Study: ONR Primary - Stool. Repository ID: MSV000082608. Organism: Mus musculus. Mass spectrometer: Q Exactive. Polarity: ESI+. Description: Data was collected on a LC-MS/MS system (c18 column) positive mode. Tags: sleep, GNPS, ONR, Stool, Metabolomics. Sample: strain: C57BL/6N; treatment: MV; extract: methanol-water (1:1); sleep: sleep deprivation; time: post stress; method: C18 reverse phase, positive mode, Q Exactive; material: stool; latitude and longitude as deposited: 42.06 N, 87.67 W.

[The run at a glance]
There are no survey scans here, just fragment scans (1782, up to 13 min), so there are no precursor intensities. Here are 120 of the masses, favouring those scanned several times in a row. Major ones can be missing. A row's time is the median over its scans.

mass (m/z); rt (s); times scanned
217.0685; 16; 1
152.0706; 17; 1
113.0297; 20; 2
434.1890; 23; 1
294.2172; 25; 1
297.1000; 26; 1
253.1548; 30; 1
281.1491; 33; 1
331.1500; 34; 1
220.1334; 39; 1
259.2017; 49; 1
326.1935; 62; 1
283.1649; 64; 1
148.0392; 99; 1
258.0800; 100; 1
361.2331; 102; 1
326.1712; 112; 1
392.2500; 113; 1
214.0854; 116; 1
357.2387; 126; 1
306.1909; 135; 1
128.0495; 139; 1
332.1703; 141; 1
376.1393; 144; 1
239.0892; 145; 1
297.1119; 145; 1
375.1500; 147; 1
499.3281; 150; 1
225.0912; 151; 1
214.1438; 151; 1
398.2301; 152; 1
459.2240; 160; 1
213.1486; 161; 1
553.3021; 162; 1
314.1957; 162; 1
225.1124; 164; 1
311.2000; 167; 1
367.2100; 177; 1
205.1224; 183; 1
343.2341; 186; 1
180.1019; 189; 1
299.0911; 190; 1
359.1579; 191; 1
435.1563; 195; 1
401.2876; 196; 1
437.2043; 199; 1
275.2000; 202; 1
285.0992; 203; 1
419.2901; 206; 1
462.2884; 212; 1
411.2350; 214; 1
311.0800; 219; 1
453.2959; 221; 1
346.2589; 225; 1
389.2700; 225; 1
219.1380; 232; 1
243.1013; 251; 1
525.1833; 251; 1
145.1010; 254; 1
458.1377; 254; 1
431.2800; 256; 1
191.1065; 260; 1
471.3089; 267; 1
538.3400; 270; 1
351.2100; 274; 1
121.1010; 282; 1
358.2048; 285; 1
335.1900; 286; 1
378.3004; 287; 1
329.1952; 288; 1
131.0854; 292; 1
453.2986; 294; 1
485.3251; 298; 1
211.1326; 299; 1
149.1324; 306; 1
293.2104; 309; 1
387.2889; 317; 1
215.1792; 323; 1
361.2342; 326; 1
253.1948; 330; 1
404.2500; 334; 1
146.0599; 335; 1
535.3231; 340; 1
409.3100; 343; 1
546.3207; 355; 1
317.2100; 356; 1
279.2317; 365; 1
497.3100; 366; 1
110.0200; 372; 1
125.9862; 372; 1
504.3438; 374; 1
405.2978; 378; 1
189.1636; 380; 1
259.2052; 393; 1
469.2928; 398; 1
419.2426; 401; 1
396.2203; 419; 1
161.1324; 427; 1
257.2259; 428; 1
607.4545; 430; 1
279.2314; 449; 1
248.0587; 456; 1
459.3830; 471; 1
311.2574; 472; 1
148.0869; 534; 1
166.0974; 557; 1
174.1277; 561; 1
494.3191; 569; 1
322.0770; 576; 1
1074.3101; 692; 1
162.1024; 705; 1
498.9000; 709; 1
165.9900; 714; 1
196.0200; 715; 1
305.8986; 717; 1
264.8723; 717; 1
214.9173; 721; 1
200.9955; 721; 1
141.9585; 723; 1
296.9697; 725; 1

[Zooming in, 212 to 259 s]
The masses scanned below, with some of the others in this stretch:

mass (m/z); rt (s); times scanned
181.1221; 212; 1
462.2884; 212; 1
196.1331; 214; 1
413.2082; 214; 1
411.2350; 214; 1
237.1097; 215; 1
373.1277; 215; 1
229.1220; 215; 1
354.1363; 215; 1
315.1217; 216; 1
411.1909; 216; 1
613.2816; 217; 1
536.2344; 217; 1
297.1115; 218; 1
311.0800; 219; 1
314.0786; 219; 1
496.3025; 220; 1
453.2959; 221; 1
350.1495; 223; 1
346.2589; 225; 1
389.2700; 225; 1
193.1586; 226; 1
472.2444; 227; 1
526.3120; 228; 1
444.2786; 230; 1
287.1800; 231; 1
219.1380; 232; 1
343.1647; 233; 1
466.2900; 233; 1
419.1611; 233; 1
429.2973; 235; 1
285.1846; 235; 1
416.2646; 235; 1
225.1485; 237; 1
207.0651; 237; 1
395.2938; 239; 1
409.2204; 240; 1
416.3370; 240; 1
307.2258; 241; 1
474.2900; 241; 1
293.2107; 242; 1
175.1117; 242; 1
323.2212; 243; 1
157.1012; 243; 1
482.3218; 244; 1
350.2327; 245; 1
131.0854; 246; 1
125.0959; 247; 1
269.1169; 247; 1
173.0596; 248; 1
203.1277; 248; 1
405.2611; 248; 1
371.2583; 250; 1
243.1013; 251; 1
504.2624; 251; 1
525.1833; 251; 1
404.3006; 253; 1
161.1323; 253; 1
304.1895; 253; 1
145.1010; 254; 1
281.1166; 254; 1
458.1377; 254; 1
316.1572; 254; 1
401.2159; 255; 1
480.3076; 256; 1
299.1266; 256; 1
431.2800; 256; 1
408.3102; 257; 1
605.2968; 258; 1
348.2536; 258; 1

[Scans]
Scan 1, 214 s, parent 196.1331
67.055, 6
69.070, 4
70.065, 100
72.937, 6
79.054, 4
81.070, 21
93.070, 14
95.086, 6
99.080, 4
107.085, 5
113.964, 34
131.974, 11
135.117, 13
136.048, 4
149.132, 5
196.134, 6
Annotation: Ion formula C11H18NO2+; adduct and structure open. Confidence 0.99.
Structure candidates for C11H19NO3 [M+H-H2O]+, most likely first:
  1-(4-methylpentanoyl)pyrrolidine-2-carboxylic acid, CC(C)CCC(=O)N1CCCC1C(=O)O (in silico) (0.08)
  1-hexanoylpyrrolidine-2-carboxylic acid, CCCCCC(=O)N1CCCC1C(=O)O (0.06)
  something else (0.86)
Peak formulas, by exact mass:
  67.055 = C5H7+
  70.065 = C4H8N+
  79.054 = C6H7+
  81.070 = C6H9+
  93.070 = C7H9+
  95.086 = C7H11+
  99.080 = C6H11O+ (C5H7NO lost)
  107.085 = C8H11+ (C3H7NO2 lost)
  135.117 = C10H15+ (CH3NO2 lost)
  196.134 = C11H18NO2+ precursor

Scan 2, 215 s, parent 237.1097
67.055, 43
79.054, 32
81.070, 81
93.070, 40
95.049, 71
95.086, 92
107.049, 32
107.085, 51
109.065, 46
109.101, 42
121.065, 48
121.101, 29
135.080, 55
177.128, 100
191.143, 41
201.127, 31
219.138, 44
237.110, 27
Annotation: Fragments with one fitting formula: 121.101 C9H13+, 109.101 C8H13+, 109.065 C7H9O+, 107.085 C8H11+, 95.086 C7H11+, 95.049 C6H7O+, 93.070 C7H9+, 81.070 C6H9+, 79.054 C6H7+, 67.055 C5H7+. No confident formula. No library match.

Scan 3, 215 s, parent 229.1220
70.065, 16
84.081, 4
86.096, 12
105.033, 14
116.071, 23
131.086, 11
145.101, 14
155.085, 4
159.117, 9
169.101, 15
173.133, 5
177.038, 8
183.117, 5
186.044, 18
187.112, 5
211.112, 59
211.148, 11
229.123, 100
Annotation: Mass differences fit H2O to 211.112, C2H4O2 to 169.101. Fragments with one fitting formula: 173.133 C13H17+, 169.101 C13H13+, 159.117 C12H15+, 155.085 C12H11+, 145.101 C11H13+, 131.086 C10H11+, 86.096 C5H12N+, 84.081 C5H10N+, 70.065 C4H8N+. Commonly read as 86.096 (leucine or isoleucine immonium), 70.065 (proline immonium), though other structures fit. No confident formula. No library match.

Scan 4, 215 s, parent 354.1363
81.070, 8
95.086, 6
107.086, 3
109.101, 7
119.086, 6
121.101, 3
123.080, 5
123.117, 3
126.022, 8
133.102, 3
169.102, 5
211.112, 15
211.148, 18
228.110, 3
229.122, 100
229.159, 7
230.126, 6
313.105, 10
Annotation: Ion formula probably C17H24NO5S+. This scan alone may not settle the call. Confidence 0.88.
Peak formulas, by exact mass:
  81.070 = C6H9+
  95.086 = C7H11+
  109.101 = C8H13+
  119.086 = C9H11+
  123.080 = C8H11O+
  126.022 = C2H8NO3S+
  169.102 = C13H13+
  211.112 = C15H15O+
  211.148 = C16H19+
  229.122 = C15H17O2+
  229.159 = C16H21O+

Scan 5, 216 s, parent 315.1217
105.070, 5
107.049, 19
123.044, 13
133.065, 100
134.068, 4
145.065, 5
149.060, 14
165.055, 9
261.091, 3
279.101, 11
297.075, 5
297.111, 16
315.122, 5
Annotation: Ion C18H19O5+, likely [M+H]+ of C18H18O5; structure open. Confidence 0.99. Likely class: Furanoid lignans.
Structure candidates for C18H18O5 [M+H]+, most likely first:
  5-Hydroxyenterolactone, O=C1OCC(Cc2cccc(O)c2)C1Cc1cc(O)cc(O)c1 (0.26)
  4'-Hydroxyenterolactone, O=C1OCC(Cc2ccc(O)c(O)c2)C1Cc1cccc(O)c1 (0.10)
  4-Hydroxyenterolactone, O=C1OCC(Cc2cccc(O)c2)C1Cc1ccc(O)c(O)c1 (0.08)
  6'-Hydroxyenterolactone, O=C1OCC(Cc2cc(O)ccc2O)C1Cc1cccc(O)c1 (0.04)
  6-Hydroxyenterolactone, O=C1OCC(Cc2cccc(O)c2)C1Cc1cc(O)ccc1O (0.04)
  something else (0.48)
Peak formulas, by exact mass:
  105.070 = C8H9+
  107.049 = C7H7O+
  123.044 = C7H7O2+
  133.065 = C9H9O+
  145.065 = C10H9O+
  149.060 = C9H9O2+
  165.055 = C9H9O3+
  279.101 = C18H15O3+ (2 H2O lost)
  297.111 = C18H17O4+ (H2O lost)
  315.122 = C18H19O5+ precursor

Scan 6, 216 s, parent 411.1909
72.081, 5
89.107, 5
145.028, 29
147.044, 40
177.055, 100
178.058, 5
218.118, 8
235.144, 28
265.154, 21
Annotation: Likely COc1cc(C=CC(=O)NCCCCNC(=O)C=Cc2ccc(O)cc2)ccc1O (C23H26N2O5, [M+H]+). Confidence 0.73. Likely class: Cinnamic acids and derivatives.
Structure candidates for C23H26N2O5 [M+H]+, most likely first:
  COc1cc(C=CC(=O)NCCCCNC(=O)C=Cc2ccc(O)cc2)ccc1O (0.73)
  Coumaroyl feruloylputrescine, COc1cc(C=CC(=O)N(CCCCN)C(=O)C=Cc2ccc(O)cc2)ccc1O (0.04)
  something else (0.23)
Peak formulas, by exact mass:
  72.081 = C4H10N+
  89.107 = C4H13N2+
  145.028 = C9H5O2+
  147.044 = C9H7O2+ coumaroyl acylium
  177.055 = C10H9O3+ feruloyl acylium
  218.118 = C13H16NO2+ (piece *CCCCNC(=O)C=Cc1ccc(O)cc1)
  235.144 = C13H19N2O2+ (piece *NCCCCNC(=O)C=Cc1ccc(O)cc1)
  265.154 = C14H21N2O3+

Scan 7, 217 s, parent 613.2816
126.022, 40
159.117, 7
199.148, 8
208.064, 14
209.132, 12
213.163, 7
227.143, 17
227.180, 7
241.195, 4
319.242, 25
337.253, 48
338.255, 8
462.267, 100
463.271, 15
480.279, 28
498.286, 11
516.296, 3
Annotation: [M+NH4]+ of C26H45NO10S2; a weak lead is 3-Sulfocholyltaurine, CC(CCC(=O)NCCS(=O)(=O)O)C1CCC2C3C(O)CC4CC(OS(=O)(=O)O)CCC4(C)C3CC(O)C12C or something close to it. Confidence 0.52. Likely class: Steroids and steroid derivatives.
Structure candidates for C26H45NO10S2 [M+NH4]+, most likely first:
  3-Sulfocholyltaurine, CC(CCC(=O)NCCS(=O)(=O)O)C1CCC2C3C(O)CC4CC(OS(=O)(=O)O)CCC4(C)C3CC(O)C12C (0.36)
  CC(CCC(=O)NCCS(=O)(=O)O)C1CCC2C3C(OS(=O)(=O)O)CC4CC(O)CCC4(C)C3CC(O)C12C (0.10)
  something else (0.54)
Peak formulas, by exact mass:
  126.022 = C2H8NO3S+
  159.117 = C12H15+
  199.148 = C15H19+
  208.064 = C7H14NO4S+
  213.163 = C16H21+
  227.143 = C16H19O+
  227.180 = C17H23+
  480.279 = C22H42NO10+

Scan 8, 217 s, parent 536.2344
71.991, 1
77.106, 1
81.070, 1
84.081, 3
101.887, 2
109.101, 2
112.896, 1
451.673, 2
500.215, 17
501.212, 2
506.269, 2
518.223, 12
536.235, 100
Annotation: Ion C24H34N5O9+, likely [M+H]+ of C24H33N5O9; structure open. Confidence 0.73.
Structure candidates for C24H33N5O9 [M+H]+, most likely first:
  Cc1cc2nc3c(=O)[nH]c(=O)nc-3n(CCCCCCC(=O)O)c2cc1NCC(O)C(O)C(O)C(O)CO (0.30)
  Cc1cc2nc3c(=O)n(CCCCCCC(=O)O)c(=O)[nH]c3nc2cc1NCC(O)C(O)C(O)C(O)CO (0.16)
  something else (0.54)
Peak formulas, by exact mass:
  81.070 = C6H9+
  84.081 = C5H10N+
  109.101 = C8H13+
  500.215 = C24H30N5O7+ (2 H2O lost)
  518.223 = C24H32N5O8+ (H2O lost)
  536.235 = C24H34N5O9+ precursor

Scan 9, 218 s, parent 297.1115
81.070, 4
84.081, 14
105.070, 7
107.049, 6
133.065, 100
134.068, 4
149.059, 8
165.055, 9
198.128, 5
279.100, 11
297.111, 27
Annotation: Appears at about the same time as scan 5, and the two masses fit one molecule, C18H18O5, as [M+H]+ there and [M+H-H2O]+ here. Going by this scan only: Candidate ion formulas, none certain: C10H21N2O6S+ 0.90. The first would be C10H20N2O6S as [M+H]+. If C10H21N2O6S+: assigned ions: 279.100 C10H19N2O5S+, 165.055 C9H9O3+, 149.059 C9H9O2+, 133.065 C9H9O+, 107.049 C7H7O+, 105.070 C8H9+, 84.081 C5H10N+, 81.070 C6H9+. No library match.

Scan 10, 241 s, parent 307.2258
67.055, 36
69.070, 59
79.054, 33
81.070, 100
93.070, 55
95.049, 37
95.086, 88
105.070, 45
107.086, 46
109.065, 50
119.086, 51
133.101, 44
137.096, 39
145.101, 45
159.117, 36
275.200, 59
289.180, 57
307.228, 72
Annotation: Ion formula C19H31O3+; adduct and structure open. Confidence 1.00.
Peak formulas, by exact mass:
  67.055 = C5H7+
  69.070 = C5H9+
  79.054 = C6H7+
  81.070 = C6H9+
  93.070 = C7H9+
  95.049 = C6H7O+
  95.086 = C7H11+
  105.070 = C8H9+
  107.086 = C8H11+
  109.065 = C7H9O+
  119.086 = C9H11+
  133.101 = C10H13+
  137.096 = C9H13O+
  145.101 = C11H13+
  159.117 = C12H15+
  275.200 = C18H27O2+ (CH4O lost)
  307.228 = C19H31O3+ precursor

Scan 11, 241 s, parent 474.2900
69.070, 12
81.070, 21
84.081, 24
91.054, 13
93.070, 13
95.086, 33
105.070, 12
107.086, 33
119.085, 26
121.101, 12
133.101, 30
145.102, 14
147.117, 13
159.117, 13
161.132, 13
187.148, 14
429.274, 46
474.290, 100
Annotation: Fragments with one fitting formula: 161.132 C12H17+, 159.117 C12H15+, 147.117 C11H15+, 145.102 C11H13+, 133.101 C10H13+, 121.101 C9H13+, 119.085 C9H11+, 107.086 C8H11+, 105.070 C8H9+, 95.086 C7H11+, 93.070 C7H9+, 91.054 C7H7+, 84.081 C5H10N+, 81.070 C6H9+, 69.070 C5H9+. Commonly read as 91.054 (benzyl or tropylium), 84.081 (lysine or pipecolate immonium), though other structures fit. No confident formula. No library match.

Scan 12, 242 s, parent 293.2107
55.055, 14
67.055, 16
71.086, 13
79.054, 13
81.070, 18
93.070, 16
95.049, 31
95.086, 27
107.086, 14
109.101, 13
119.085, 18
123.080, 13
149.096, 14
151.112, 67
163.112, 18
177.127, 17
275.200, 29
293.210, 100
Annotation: Ion formula C18H29O3+; adduct and structure open. Confidence 1.00.
Peak formulas, by exact mass:
  55.055 = C4H7+
  67.055 = C5H7+
  71.086 = C5H11+
  79.054 = C6H7+
  81.070 = C6H9+
  93.070 = C7H9+
  95.049 = C6H7O+
  95.086 = C7H11+
  107.086 = C8H11+
  109.101 = C8H13+
  119.085 = C9H11+
  123.080 = C8H11O+
  149.096 = C10H13O+
  151.112 = C10H15O+
  163.112 = C11H15O+
  177.127 = C12H17O+
  275.200 = C18H27O2+ (H2O lost)
  293.210 = C18H29O3+ precursor

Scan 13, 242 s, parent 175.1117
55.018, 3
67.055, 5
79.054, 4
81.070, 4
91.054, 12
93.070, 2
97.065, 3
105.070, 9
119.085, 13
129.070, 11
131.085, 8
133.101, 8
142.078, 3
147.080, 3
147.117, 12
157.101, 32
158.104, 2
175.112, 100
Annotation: Ion formula C12H15O+; adduct and structure open. May be an in-source fragment. Confidence 1.00.
Peak formulas, by exact mass:
  55.018 = C3H3O+
  67.055 = C5H7+
  79.054 = C6H7+ (C6H8O lost)
  81.070 = C6H9+ (C6H6O lost)
  91.054 = C7H7+ (C5H8O lost)
  93.070 = C7H9+ (C5H6O lost)
  97.065 = C6H9O+ (C6H6 lost)
  105.070 = C8H9+ (C4H6O lost)
  119.085 = C9H11+ (C3H4O lost)
  129.070 = C10H9+ (C2H6O lost)
  131.085 = C10H11+ (C2H4O lost)
  133.101 = C10H13+ (C2H2O lost)
  142.078 = C11H10+•
  147.080 = C10H11O+ (C2H4 lost)
  147.117 = C11H15+ (CO lost)
  157.101 = C12H13+ (H2O lost)
  175.112 = C12H15O+ precursor

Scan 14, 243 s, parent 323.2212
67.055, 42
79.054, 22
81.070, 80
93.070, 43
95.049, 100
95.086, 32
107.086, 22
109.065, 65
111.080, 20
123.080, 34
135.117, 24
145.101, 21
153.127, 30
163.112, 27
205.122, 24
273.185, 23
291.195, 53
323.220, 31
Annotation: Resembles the [M+H-H2O]+ spectrum of FA 18:3;O2 (m/z 293.2111); the precursor differs by +CH2O. Ion formula C19H31O4+. The link is tentative.
Peak formulas, by exact mass:
  67.055 = C5H7+
  79.054 = C6H7+
  81.070 = C6H9+
  93.070 = C7H9+
  95.049 = C6H7O+
  95.086 = C7H11+
  107.086 = C8H11+
  109.065 = C7H9O+
  111.080 = C7H11O+
  123.080 = C8H11O+
  135.117 = C10H15+
  145.101 = C11H13+
  163.112 = C11H15O+
  205.122 = C13H17O2+
  323.220 = C19H31O4+ precursor

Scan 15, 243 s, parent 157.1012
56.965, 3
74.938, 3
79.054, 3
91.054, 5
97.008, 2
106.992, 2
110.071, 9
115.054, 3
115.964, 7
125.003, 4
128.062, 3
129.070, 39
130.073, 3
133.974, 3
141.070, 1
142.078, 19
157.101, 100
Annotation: Ion formula C12H13+; adduct and structure open. Confidence 1.00.
Peak formulas, by exact mass:
  79.054 = C6H7+ (C6H6 lost)
  91.054 = C7H7+ (C5H6 lost)
  115.054 = C9H7+ (C3H6 lost)
  129.070 = C10H9+ (C2H4 lost)
  142.078 = C11H10+•
  157.101 = C12H13+ precursor

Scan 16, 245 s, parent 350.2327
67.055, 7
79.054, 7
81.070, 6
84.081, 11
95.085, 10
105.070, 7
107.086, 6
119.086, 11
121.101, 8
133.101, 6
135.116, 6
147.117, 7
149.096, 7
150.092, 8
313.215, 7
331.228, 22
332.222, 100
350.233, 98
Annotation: Ion formula C20H32NO4+; adduct and structure open. Confidence 0.99.
Peak formulas, by exact mass:
  67.055 = C5H7+
  79.054 = C6H7+
  81.070 = C6H9+
  84.081 = C5H10N+
  95.085 = C7H11+
  105.070 = C8H9+
  107.086 = C8H11+
  119.086 = C9H11+
  121.101 = C9H13+
  133.101 = C10H13+
  135.116 = C10H15+
  147.117 = C11H15+
  149.096 = C10H13O+
  150.092 = C9H12NO+
  332.222 = C20H30NO3+ (H2O lost)
  350.233 = C20H32NO4+ precursor

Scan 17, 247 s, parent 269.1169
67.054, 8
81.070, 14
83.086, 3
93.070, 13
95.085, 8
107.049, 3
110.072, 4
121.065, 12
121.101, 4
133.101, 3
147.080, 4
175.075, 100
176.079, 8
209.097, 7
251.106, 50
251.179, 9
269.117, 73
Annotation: Ion formula C17H17O3+; adduct and structure open. Confidence 1.00.
Peak formulas, by exact mass:
  67.054 = C5H7+
  81.070 = C6H9+
  93.070 = C7H9+
  95.085 = C7H11+
  121.065 = C8H9O+
  121.101 = C9H13+
  147.080 = C10H11O+
  175.075 = C11H11O2+ (C6H6O lost)
  251.106 = C17H15O2+ (H2O lost)
  269.117 = C17H17O3+ precursor

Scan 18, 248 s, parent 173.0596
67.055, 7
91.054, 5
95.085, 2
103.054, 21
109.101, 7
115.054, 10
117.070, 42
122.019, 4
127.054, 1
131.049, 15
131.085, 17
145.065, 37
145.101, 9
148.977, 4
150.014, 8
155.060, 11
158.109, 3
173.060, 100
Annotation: Ion formula C11H9O2+; adduct and structure open. Confidence 1.00.
Peak formulas, by exact mass:
  91.054 = C7H7+ (C4H2O2 lost)
  103.054 = C8H7+ (C3H2O2 lost)
  115.054 = C9H7+ (C2H2O2 lost)
  117.070 = C9H9+ (C2O2 lost)
  131.049 = C9H7O+ (C2H2O lost)
  145.065 = C10H9O+ (CO lost)
  173.060 = C11H9O2+ precursor

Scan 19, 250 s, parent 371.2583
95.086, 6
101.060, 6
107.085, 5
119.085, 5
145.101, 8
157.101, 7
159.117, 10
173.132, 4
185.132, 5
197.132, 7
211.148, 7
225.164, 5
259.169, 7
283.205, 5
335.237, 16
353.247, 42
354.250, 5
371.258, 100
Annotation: Ion formula C24H35O3+; adduct and structure open. Confidence 1.00. Likely class: Steroids and steroid derivatives.
Peak formulas, by exact mass:
  95.086 = C7H11+
  101.060 = C5H9O2+
  107.085 = C8H11+
  119.085 = C9H11+
  145.101 = C11H13+
  157.101 = C12H13+
  159.117 = C12H15+
  173.132 = C13H17+
  185.132 = C14H17+
  197.132 = C15H17+
  211.148 = C16H19+
  225.164 = C17H21+
  259.169 = C17H23O2+
  283.205 = C20H27O+ (C4H8O2 lost)
  335.237 = C24H31O+ (2 H2O lost)
  353.247 = C24H33O2+ (H2O lost)
  371.258 = C24H35O3+ precursor

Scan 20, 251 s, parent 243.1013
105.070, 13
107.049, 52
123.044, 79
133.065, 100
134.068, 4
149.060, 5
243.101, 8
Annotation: C15H14O3, seen as [M+H]+. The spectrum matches Equol, C1(c2ccc(O)cc2)COc2cc(O)ccc2C1 (MSI level 2). (Phenylpropanoids and polyketides / Isoflavonoids).
Peak formulas, by exact mass:
  105.070 = C8H9+
  107.049 = C7H7O+ hydroxybenzyl
  123.044 = C7H7O2+
  133.065 = C9H9O+
  149.060 = C9H9O2+ (piece *C1COc2cc(O)ccc2C1)
  243.101 = C15H15O3+ precursor

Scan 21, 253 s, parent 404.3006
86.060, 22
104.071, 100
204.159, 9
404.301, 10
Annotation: Ion formula probably C21H42NO6+. This ion alone may not settle the call. Confidence 0.64.
Peak formulas, by exact mass:
  86.060 = C4H8NO+
  104.071 = C4H10NO2+
  204.159 = C10H22NO3+
  404.301 = C21H42NO6+ precursor

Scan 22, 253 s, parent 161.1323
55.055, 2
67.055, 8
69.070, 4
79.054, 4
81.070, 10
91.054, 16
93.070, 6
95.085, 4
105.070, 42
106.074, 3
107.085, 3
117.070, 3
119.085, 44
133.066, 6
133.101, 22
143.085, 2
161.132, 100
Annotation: Ion formula C12H17+; adduct and structure open. Confidence 0.99.
Peak formulas, by exact mass:
  67.055 = C5H7+ (C7H10 lost)
  69.070 = C5H9+ (C7H8 lost)
  79.054 = C6H7+ (C6H10 lost)
  81.070 = C6H9+ (C6H8 lost)
  91.054 = C7H7+ (C5H10 lost)
  93.070 = C7H9+ (C5H8 lost)
  95.085 = C7H11+ (C5H6 lost)
  105.070 = C8H9+ (C4H8 lost)
  107.085 = C8H11+ (C4H6 lost)
  117.070 = C9H9+ (C3H8 lost)
  119.085 = C9H11+ (C3H6 lost)
  133.101 = C10H13+ (C2H4 lost)
  161.132 = C12H17+ precursor

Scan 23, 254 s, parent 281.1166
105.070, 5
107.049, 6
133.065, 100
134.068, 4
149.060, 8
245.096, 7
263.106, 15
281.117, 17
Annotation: Ion formula C18H17O3+; adduct and structure open. Confidence 0.98. Likely class: Furanoid lignans.
Peak formulas, by exact mass:
  105.070 = C8H9+
  107.049 = C7H7O+
  133.065 = C9H9O+
  149.060 = C9H9O2+
  245.096 = C18H13O+ (2 H2O lost)
  263.106 = C18H15O2+ (H2O lost)
  281.117 = C18H17O3+ precursor

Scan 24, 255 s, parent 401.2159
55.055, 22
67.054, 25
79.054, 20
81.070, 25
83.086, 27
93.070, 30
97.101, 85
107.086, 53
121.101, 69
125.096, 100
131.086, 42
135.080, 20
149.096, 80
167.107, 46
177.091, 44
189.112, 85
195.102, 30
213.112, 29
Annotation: Ion C20H33O8+, likely [M+H]+ of C20H32O8; structure open. Confidence 0.92.
Peak formulas, by exact mass:
  55.055 = C4H7+
  67.054 = C5H7+
  79.054 = C6H7+
  81.070 = C6H9+
  83.086 = C6H11+
  93.070 = C7H9+
  97.101 = C7H13+
  107.086 = C8H11+
  121.101 = C9H13+
  125.096 = C8H13O+
  131.086 = C10H11+
  135.080 = C9H11O+
  149.096 = C10H13O+
  167.107 = C10H15O2+
  177.091 = C11H13O2+
  189.112 = C9H17O4+
  195.102 = C11H15O3+
  213.112 = C11H17O4+

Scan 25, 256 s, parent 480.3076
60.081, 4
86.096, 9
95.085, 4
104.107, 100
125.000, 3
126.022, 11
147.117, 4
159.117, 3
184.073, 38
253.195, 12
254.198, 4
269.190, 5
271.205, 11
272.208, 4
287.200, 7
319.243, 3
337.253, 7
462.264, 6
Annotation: Level 3: LPC 15:1 | C23H46NO7P | [M+H]+.
Peak formulas, by exact mass:
  86.096 = C5H12N+
  104.107 = C5H14NO+
  184.073 = C5H15NO4P+
  253.195 = C19H25+

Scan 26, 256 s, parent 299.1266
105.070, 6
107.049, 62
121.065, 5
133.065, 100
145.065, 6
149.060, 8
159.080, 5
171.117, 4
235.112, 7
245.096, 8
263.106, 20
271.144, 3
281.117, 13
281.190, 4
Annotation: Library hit: Enterolactone; C18H18O4; [M+H]+; O=C1OCC(Cc2cccc(O)c2)C1Cc1cccc(O)c1. Class: Furanoid lignans.
Peak formulas, by exact mass:
  105.070 = C8H9+
  107.049 = C7H7O+ (piece *Cc1cccc(O)c1)
  121.065 = C8H9O+
  133.065 = C9H9O+
  145.065 = C10H9O+
  149.060 = C9H9O2+
  159.080 = C11H11O+
  235.112 = C17H15O+ (CH2O2 + H2O lost)
  245.096 = C18H13O+ (3 H2O lost)
  263.106 = C18H15O2+ (2 H2O lost)
  281.117 = C18H17O3+ (H2O lost)

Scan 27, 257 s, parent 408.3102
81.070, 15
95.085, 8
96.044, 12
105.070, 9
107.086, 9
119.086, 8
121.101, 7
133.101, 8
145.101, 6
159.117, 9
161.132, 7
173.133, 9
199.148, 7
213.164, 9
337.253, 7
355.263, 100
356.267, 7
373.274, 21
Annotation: [M+NH4]+ of C24H38O4; a weak lead is 7alpha-hydroxy-3-oxo-5beta-cholan-24-oate, CC(CCC(=O)O)C1CCC2C3C(O)CC4CC(=O)CCC4(C)C3CCC12C or something close to it. Confidence 0.67. Likely class: Steroids and steroid derivatives.
Peak formulas, by exact mass:
  81.070 = C6H9+
  95.085 = C7H11+
  105.070 = C8H9+
  107.086 = C8H11+
  119.086 = C9H11+
  121.101 = C9H13+
  133.101 = C10H13+
  145.101 = C11H13+
  159.117 = C12H15+
  161.132 = C12H17+
  173.133 = C13H17+
  199.148 = C15H19+
  213.164 = C16H21+
  337.253 = C24H33O+
  355.263 = C24H35O2+ (2 H2O + NH3 lost)
  373.274 = C24H37O3+ (H2O + NH3 lost)

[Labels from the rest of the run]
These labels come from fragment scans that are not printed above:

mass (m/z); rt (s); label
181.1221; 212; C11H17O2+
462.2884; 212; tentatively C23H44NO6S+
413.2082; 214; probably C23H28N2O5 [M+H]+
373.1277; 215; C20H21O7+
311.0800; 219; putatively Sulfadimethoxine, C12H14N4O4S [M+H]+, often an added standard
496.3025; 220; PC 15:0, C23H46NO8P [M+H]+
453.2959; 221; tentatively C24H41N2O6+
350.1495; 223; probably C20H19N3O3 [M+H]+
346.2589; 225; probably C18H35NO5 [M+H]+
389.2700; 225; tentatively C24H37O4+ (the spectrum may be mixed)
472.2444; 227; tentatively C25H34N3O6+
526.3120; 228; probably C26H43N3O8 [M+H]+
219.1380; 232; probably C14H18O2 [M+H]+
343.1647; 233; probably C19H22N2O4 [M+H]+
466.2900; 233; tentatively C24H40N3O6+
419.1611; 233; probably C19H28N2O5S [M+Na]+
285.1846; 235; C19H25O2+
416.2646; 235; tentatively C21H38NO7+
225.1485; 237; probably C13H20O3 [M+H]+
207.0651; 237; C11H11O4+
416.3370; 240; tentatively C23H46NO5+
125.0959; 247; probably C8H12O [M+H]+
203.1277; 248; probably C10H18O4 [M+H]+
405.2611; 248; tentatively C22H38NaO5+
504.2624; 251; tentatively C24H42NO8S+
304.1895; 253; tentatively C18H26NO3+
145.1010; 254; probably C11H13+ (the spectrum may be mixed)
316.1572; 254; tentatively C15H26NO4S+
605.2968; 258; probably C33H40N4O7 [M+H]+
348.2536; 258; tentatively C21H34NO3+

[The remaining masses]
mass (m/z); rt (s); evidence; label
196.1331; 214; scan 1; C11H18NO2+
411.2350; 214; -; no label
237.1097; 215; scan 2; no label
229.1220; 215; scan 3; no label
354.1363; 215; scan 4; tentatively C17H24NO5S+
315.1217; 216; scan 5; probably C18H18O5 [M+H]+
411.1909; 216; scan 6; likely COc1cc(C=CC(=O)NCCCCNC(=O)C=Cc2ccc(O)cc2)ccc1O, C23H26N2O5 [M+H]+
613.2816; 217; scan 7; tentatively 3-Sulfocholyltaurine or an isomer, C26H45NO10S2 [M+NH4]+
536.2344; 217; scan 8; probably C24H33N5O9 [M+H]+
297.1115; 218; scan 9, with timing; probably [M+H-H2O]+ of the molecule that gives 315.1217 (C18H18O5)
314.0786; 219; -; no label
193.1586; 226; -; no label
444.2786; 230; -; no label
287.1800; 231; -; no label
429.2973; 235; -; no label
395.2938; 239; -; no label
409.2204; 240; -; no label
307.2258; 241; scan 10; C19H31O3+
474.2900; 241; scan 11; no label
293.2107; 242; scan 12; C18H29O3+
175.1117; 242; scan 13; C12H15O+
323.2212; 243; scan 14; C19H31O4+
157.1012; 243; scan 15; C12H13+
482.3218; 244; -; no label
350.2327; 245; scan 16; C20H32NO4+
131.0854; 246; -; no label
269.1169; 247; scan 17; C17H17O3+
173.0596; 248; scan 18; C11H9O2+
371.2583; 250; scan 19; C24H35O3+
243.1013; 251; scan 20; putatively Equol, C15H14O3 [M+H]+
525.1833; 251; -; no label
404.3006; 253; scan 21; tentatively C21H42NO6+
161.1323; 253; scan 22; C12H17+
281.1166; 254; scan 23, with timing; probably [M+H-H2O]+ of the molecule that gives 299.1266 (putatively Enterolactone)
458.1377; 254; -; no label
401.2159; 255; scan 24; probably C20H32O8 [M+H]+
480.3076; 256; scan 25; LPC 15:1, C23H46NO7P [M+H]+
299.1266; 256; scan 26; putatively Enterolactone, C18H18O4 [M+H]+
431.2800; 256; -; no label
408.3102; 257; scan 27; tentatively 7alpha-hydroxy-3-oxo-5beta-cholan-24-oate or an isomer, C24H38O4 [M+NH4]+

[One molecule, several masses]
- At 216 s, 2 masses probably come from one molecule, C18H18O5: 315.1217 [M+H]+ and 297.1115 [M+H-H2O]+.
- At 256 s, 2 masses probably come from one molecule, putatively Enterolactone (C18H18O4): 299.1266 [M+H]+ and 281.1166 [M+H-H2O]+.